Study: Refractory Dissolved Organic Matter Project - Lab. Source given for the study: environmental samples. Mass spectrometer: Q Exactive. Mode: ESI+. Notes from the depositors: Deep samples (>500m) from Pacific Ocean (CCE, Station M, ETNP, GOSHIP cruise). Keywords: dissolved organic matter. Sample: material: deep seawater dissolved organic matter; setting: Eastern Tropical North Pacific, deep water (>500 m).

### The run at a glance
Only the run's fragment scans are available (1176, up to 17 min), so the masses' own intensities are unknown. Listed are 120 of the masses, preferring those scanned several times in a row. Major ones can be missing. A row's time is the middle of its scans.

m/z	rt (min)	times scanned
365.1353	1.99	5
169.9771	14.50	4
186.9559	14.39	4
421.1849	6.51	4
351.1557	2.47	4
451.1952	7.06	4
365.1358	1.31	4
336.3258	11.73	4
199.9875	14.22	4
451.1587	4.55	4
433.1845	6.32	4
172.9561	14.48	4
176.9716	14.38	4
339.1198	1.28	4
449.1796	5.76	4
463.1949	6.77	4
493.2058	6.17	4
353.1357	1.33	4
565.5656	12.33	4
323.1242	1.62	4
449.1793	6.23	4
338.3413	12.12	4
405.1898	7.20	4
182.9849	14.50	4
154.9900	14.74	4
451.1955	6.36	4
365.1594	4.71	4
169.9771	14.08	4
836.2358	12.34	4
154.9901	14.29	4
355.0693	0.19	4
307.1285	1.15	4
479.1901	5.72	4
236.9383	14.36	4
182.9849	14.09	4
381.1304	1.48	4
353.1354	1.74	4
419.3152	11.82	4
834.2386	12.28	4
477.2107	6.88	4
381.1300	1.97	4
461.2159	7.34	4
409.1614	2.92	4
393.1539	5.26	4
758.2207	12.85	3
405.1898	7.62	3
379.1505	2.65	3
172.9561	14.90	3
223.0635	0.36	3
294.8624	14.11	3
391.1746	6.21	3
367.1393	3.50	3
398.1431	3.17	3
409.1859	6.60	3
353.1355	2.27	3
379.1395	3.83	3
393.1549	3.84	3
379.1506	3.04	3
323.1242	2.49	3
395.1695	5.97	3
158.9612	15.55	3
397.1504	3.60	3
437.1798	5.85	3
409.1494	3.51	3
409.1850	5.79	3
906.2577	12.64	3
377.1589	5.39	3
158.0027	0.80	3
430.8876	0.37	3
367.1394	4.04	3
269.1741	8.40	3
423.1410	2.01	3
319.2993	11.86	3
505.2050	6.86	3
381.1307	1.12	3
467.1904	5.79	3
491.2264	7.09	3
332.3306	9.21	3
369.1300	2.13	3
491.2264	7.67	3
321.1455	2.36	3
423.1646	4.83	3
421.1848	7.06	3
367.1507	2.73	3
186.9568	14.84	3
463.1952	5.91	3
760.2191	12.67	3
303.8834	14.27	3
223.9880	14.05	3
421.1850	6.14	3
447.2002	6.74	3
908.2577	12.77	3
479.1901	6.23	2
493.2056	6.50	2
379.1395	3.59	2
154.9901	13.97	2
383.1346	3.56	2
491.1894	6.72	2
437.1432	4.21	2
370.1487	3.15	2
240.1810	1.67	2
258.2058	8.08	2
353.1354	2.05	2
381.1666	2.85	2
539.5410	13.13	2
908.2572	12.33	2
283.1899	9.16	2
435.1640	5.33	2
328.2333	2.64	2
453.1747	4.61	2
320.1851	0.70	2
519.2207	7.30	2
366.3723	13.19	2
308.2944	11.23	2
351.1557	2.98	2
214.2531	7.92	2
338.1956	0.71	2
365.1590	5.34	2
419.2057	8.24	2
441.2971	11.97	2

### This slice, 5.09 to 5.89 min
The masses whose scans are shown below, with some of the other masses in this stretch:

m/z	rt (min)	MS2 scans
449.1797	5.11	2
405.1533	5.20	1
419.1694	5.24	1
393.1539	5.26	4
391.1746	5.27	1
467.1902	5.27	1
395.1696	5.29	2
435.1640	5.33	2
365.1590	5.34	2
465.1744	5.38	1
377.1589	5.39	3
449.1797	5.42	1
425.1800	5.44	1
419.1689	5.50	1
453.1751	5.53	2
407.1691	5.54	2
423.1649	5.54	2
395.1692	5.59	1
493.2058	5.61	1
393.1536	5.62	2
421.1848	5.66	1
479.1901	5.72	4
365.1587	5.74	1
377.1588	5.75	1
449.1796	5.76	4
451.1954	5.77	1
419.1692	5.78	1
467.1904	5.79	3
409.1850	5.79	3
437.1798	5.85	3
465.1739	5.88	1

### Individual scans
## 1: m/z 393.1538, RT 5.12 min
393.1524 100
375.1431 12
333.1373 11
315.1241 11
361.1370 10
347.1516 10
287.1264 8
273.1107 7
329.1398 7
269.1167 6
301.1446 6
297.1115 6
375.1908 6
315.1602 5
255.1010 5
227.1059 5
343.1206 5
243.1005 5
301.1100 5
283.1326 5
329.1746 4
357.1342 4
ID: Likely formula C20H24O8 ([M+H]+, ion C20H25O8+).

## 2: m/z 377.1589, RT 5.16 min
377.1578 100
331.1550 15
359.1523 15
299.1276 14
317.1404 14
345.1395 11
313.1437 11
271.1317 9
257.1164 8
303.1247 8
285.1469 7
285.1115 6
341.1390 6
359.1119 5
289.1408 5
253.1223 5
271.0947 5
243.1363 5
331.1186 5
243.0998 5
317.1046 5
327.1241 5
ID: Likely formula C20H24O7 ([M+H]+, ion C20H25O7+). (p = 0.79).
Peak formulas, by exact mass:
- 377.1578: precursor
- 313.1437: C19H21O4+
- 299.1276: C18H19O4+
- 285.1469: C18H21O3+
- 285.1115: C17H17O4+
- 271.1317: C17H19O3+
- 271.0947: C16H15O4+
- 257.1164: C16H17O3+
- 253.1223: C17H17O2+
- 243.1363: C16H19O2+
- 243.0998: C15H15O3+

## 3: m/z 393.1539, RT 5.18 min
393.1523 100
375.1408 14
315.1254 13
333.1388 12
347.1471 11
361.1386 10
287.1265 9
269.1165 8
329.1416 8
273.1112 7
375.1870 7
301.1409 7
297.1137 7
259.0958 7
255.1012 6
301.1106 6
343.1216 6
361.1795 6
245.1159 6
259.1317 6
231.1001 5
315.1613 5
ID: Likely formula C20H24O8 ([M+H]+, ion C20H25O8+).

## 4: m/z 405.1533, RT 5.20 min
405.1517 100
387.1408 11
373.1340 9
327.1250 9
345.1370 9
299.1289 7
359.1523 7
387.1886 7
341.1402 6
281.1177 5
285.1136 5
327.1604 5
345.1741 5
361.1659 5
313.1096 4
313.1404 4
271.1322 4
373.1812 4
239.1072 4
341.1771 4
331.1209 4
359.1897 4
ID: The ion is C21H25O8+.

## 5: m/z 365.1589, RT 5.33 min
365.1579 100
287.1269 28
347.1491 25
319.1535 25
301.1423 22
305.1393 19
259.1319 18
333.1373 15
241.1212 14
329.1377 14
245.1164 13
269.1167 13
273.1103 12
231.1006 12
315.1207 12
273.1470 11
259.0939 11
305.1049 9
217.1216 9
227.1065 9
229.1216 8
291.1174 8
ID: Likely formula C19H24O7 ([M+H]+, ion C19H25O7+). (p = 0.94).
Peak formulas, by exact mass:
- 365.1579: precursor
- 347.1491: C19H23O6+
- 329.1377: C19H21O5+
- 319.1535: C18H23O5+
- 315.1207: C18H19O5+
- 301.1423: C18H21O4+
- 287.1269: C17H19O4+
- 273.1470: C17H21O3+
- 273.1103: C16H17O4+
- 269.1167: C17H17O3+
- 259.1319: C16H19O3+
- 245.1164: C15H17O3+
- 241.1212: C16H17O2+
- 231.1006: C14H15O3+
- 229.1216: C15H17O2+
- 227.1065: C15H15O2+
- 217.1216: C14H17O2+

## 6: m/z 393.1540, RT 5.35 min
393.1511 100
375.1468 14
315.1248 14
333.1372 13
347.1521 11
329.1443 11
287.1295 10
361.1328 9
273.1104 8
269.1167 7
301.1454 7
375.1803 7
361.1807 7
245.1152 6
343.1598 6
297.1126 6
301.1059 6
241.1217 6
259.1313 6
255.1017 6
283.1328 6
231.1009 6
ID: The ion is C20H25O8+. A better scan would help confirm this.

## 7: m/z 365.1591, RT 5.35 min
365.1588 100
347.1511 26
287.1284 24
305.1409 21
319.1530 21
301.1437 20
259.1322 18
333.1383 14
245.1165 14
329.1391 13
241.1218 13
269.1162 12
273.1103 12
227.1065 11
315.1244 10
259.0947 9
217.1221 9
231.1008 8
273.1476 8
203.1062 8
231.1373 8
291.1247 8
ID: Likely formula C19H24O7 ([M+H]+, ion C19H25O7+). (p = 0.95).
Peak formulas, by exact mass:
- 365.1588: precursor
- 319.1530: C18H23O5+
- 301.1437: C18H21O4+
- 273.1476: C17H21O3+
- 273.1103: C16H17O4+
- 269.1162: C17H17O3+
- 259.1322: C16H19O3+
- 259.0947: C15H15O4+
- 245.1165: C15H17O3+
- 241.1218: C16H17O2+
- 231.1373: C15H19O2+
- 231.1008: C14H15O3+
- 227.1065: C15H15O2+
- 217.1221: C14H17O2+
- 203.1062: C13H15O2+

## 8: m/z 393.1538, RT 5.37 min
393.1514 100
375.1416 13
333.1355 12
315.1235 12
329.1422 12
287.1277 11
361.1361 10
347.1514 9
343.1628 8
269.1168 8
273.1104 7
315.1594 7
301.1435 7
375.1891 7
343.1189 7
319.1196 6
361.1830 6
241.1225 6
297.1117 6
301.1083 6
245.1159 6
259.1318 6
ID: Likely formula C20H24O8 ([M+H]+, ion C20H25O8+). A better scan would help confirm this. (p = 0.78).
Peak formulas, by exact mass:
- 393.1514: precursor
- 375.1416: C20H23O7+
- 301.1435: C18H21O4+
- 297.1117: C18H17O4+
- 287.1277: C17H19O4+
- 273.1104: C16H17O4+
- 269.1168: C17H17O3+
- 259.1318: C16H19O3+
- 245.1159: C15H17O3+
- 241.1225: C16H17O2+
Ranked candidates for C20H24O8 [M+H]+:
- 0.07 CC1C(=O)OC2CC34C5CC(C(C)(C)C)C36CC(=O)OC6OC4(C(=O)O5)C21O
- 0.04 CC1C(=O)OC2C1C13OC4OC(=O)CC45C(C(C)(C)C)CC(OC1=O)C35C2O
- 0.03 CC1C(=O)OC2CC34C5CC(C(C)(C)C)C36C(OC(=O)C6O)OC4(C(=O)O5)C21
- 0.86 something else

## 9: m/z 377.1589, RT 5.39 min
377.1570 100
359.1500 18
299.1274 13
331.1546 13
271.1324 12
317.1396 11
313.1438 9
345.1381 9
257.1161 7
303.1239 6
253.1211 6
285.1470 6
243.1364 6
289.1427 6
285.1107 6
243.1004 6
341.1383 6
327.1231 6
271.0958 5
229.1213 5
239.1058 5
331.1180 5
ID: Likely formula C20H24O7 ([M+H]+, ion C20H25O7+). (p = 0.80).
Peak formulas, by exact mass:
- 377.1570: precursor
- 341.1383: C20H21O5+
- 299.1274: C18H19O4+
- 289.1427: C17H21O4+
- 285.1470: C18H21O3+
- 285.1107: C17H17O4+
- 271.1324: C17H19O3+
- 271.0958: C16H15O4+
- 257.1161: C16H17O3+
- 253.1211: C17H17O2+
- 243.1364: C16H19O2+
- 243.1004: C15H15O3+
- 239.1058: C16H15O2+
- 229.1213: C15H17O2+

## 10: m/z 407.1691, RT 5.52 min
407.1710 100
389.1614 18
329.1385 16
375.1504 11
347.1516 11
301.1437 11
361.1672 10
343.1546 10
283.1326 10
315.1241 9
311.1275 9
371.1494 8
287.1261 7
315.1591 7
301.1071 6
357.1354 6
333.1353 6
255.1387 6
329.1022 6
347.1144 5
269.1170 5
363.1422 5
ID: Likely formula C21H26O8 ([M+H]+, ion C21H27O8+). (p = 0.87).
Peak formulas, by exact mass:
- 407.1710: precursor
- 363.1422: C19H23O7+
- 329.1385: C19H21O5+
- 329.1022: C18H17O6+
- 315.1591: C19H23O4+
- 311.1275: C19H19O4+
- 301.1437: C18H21O4+
- 301.1071: C17H17O5+
- 287.1261: C17H19O4+
- 283.1326: C18H19O3+
- 269.1170: C17H17O3+

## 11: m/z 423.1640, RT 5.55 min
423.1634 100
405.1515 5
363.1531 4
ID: The ion is C21H27O9+. A better scan would help confirm this. (p = 0.94).
Peak formulas, by exact mass:
- 423.1634: precursor
- 405.1515: C21H25O8+

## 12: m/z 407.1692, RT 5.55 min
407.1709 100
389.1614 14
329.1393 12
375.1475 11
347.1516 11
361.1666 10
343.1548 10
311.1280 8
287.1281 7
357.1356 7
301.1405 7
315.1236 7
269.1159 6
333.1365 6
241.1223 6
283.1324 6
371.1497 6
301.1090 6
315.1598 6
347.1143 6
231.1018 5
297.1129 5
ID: Likely formula C21H26O8 ([M+H]+, ion C21H27O8+).

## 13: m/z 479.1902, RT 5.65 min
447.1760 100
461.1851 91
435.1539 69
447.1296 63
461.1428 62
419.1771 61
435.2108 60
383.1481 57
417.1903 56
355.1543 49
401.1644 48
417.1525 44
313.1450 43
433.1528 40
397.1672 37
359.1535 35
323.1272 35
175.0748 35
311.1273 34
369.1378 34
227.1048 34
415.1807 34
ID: The ion is C24H31O10+. A better scan would help confirm this.

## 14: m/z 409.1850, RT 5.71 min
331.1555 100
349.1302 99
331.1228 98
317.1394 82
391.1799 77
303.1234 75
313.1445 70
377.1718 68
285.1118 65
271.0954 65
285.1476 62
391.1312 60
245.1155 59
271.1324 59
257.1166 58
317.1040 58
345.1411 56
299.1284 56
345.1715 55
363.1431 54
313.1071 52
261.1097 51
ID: The ion is C21H29O8+. A better scan would help confirm this.

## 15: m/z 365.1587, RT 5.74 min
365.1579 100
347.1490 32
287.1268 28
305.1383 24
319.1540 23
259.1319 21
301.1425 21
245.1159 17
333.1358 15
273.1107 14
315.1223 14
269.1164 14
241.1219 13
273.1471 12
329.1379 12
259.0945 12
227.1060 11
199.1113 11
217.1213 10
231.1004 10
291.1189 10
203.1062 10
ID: The ion is C19H25O7+. (p = 0.98).
Peak formulas, by exact mass:
- 365.1579: precursor
- 347.1490: C19H23O6+
- 329.1379: C19H21O5+
- 319.1540: C18H23O5+
- 315.1223: C18H19O5+
- 305.1383: C17H21O5+
- 301.1425: C18H21O4+
- 287.1268: C17H19O4+
- 273.1471: C17H21O3+
- 273.1107: C16H17O4+
- 269.1164: C17H17O3+
- 259.1319: C16H19O3+
- 259.0945: C15H15O4+
- 245.1159: C15H17O3+
- 241.1219: C16H17O2+
- 231.1004: C14H15O3+
- 227.1060: C15H15O2+
- 217.1213: C14H17O2+
- 203.1062: C13H15O2+
- 199.1113: C14H15O+

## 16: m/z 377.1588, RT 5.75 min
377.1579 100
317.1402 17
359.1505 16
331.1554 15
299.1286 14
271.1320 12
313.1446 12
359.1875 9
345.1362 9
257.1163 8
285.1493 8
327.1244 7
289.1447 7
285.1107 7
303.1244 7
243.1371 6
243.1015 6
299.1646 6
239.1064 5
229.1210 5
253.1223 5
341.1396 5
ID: The ion is C20H25O7+. A better scan would help confirm this.

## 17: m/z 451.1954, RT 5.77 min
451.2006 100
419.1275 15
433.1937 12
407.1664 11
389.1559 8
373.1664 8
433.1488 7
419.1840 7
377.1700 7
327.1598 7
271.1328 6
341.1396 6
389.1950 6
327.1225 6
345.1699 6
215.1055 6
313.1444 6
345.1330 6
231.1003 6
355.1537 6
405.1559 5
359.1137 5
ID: Ion formula probably C23H31O9+. A better scan would help confirm this.

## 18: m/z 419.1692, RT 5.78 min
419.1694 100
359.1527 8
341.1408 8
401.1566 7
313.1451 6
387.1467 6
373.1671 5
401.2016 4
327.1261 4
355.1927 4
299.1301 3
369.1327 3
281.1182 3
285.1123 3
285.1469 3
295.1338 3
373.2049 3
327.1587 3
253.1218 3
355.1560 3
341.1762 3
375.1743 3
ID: Ion formula probably C22H27O8+.

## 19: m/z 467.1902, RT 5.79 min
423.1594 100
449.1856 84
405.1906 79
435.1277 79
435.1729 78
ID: Ion formula probably C23H31O10+. A better scan would help confirm this.

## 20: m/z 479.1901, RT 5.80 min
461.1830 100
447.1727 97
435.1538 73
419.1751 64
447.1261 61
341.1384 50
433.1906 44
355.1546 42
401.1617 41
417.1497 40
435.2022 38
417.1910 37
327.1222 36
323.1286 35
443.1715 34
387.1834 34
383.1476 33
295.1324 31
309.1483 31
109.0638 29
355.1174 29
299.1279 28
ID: Ion formula probably C24H31O10+.

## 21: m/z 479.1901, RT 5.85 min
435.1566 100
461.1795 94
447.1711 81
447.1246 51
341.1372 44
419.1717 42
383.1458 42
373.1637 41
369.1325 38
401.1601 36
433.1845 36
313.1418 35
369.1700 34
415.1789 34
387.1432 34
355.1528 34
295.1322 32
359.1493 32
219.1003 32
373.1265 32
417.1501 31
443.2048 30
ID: Mass differences fit H2O to 461.1795, CH2O2 to 433.1845.

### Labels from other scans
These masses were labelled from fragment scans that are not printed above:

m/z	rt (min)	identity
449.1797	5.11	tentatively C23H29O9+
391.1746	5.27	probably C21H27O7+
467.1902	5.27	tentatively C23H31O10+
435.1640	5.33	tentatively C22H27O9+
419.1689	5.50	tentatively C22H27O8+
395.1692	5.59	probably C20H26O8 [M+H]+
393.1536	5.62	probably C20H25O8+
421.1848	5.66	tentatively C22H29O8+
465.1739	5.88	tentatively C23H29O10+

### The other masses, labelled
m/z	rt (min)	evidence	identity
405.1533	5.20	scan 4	probably C21H25O8+
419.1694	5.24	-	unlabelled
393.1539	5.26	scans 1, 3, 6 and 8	probably C20H24O8 [M+H]+
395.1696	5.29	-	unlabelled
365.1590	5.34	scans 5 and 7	probably C19H24O7 [M+H]+
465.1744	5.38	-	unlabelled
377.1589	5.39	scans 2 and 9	probably C20H24O7 [M+H]+
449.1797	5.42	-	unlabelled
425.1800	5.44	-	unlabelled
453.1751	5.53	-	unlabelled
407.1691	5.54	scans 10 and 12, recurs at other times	probably C21H26O8 [M+H]+ (perhaps background, or a peak's tail)
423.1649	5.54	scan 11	probably C21H27O9+
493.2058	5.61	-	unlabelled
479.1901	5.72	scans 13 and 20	probably C24H31O10+
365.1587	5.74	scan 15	C19H25O7+
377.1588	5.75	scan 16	probably C20H25O7+
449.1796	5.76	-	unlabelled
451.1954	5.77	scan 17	tentatively C23H31O9+
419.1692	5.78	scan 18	tentatively C22H27O8+
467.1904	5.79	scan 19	tentatively C23H31O10+
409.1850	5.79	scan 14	probably C21H29O8+
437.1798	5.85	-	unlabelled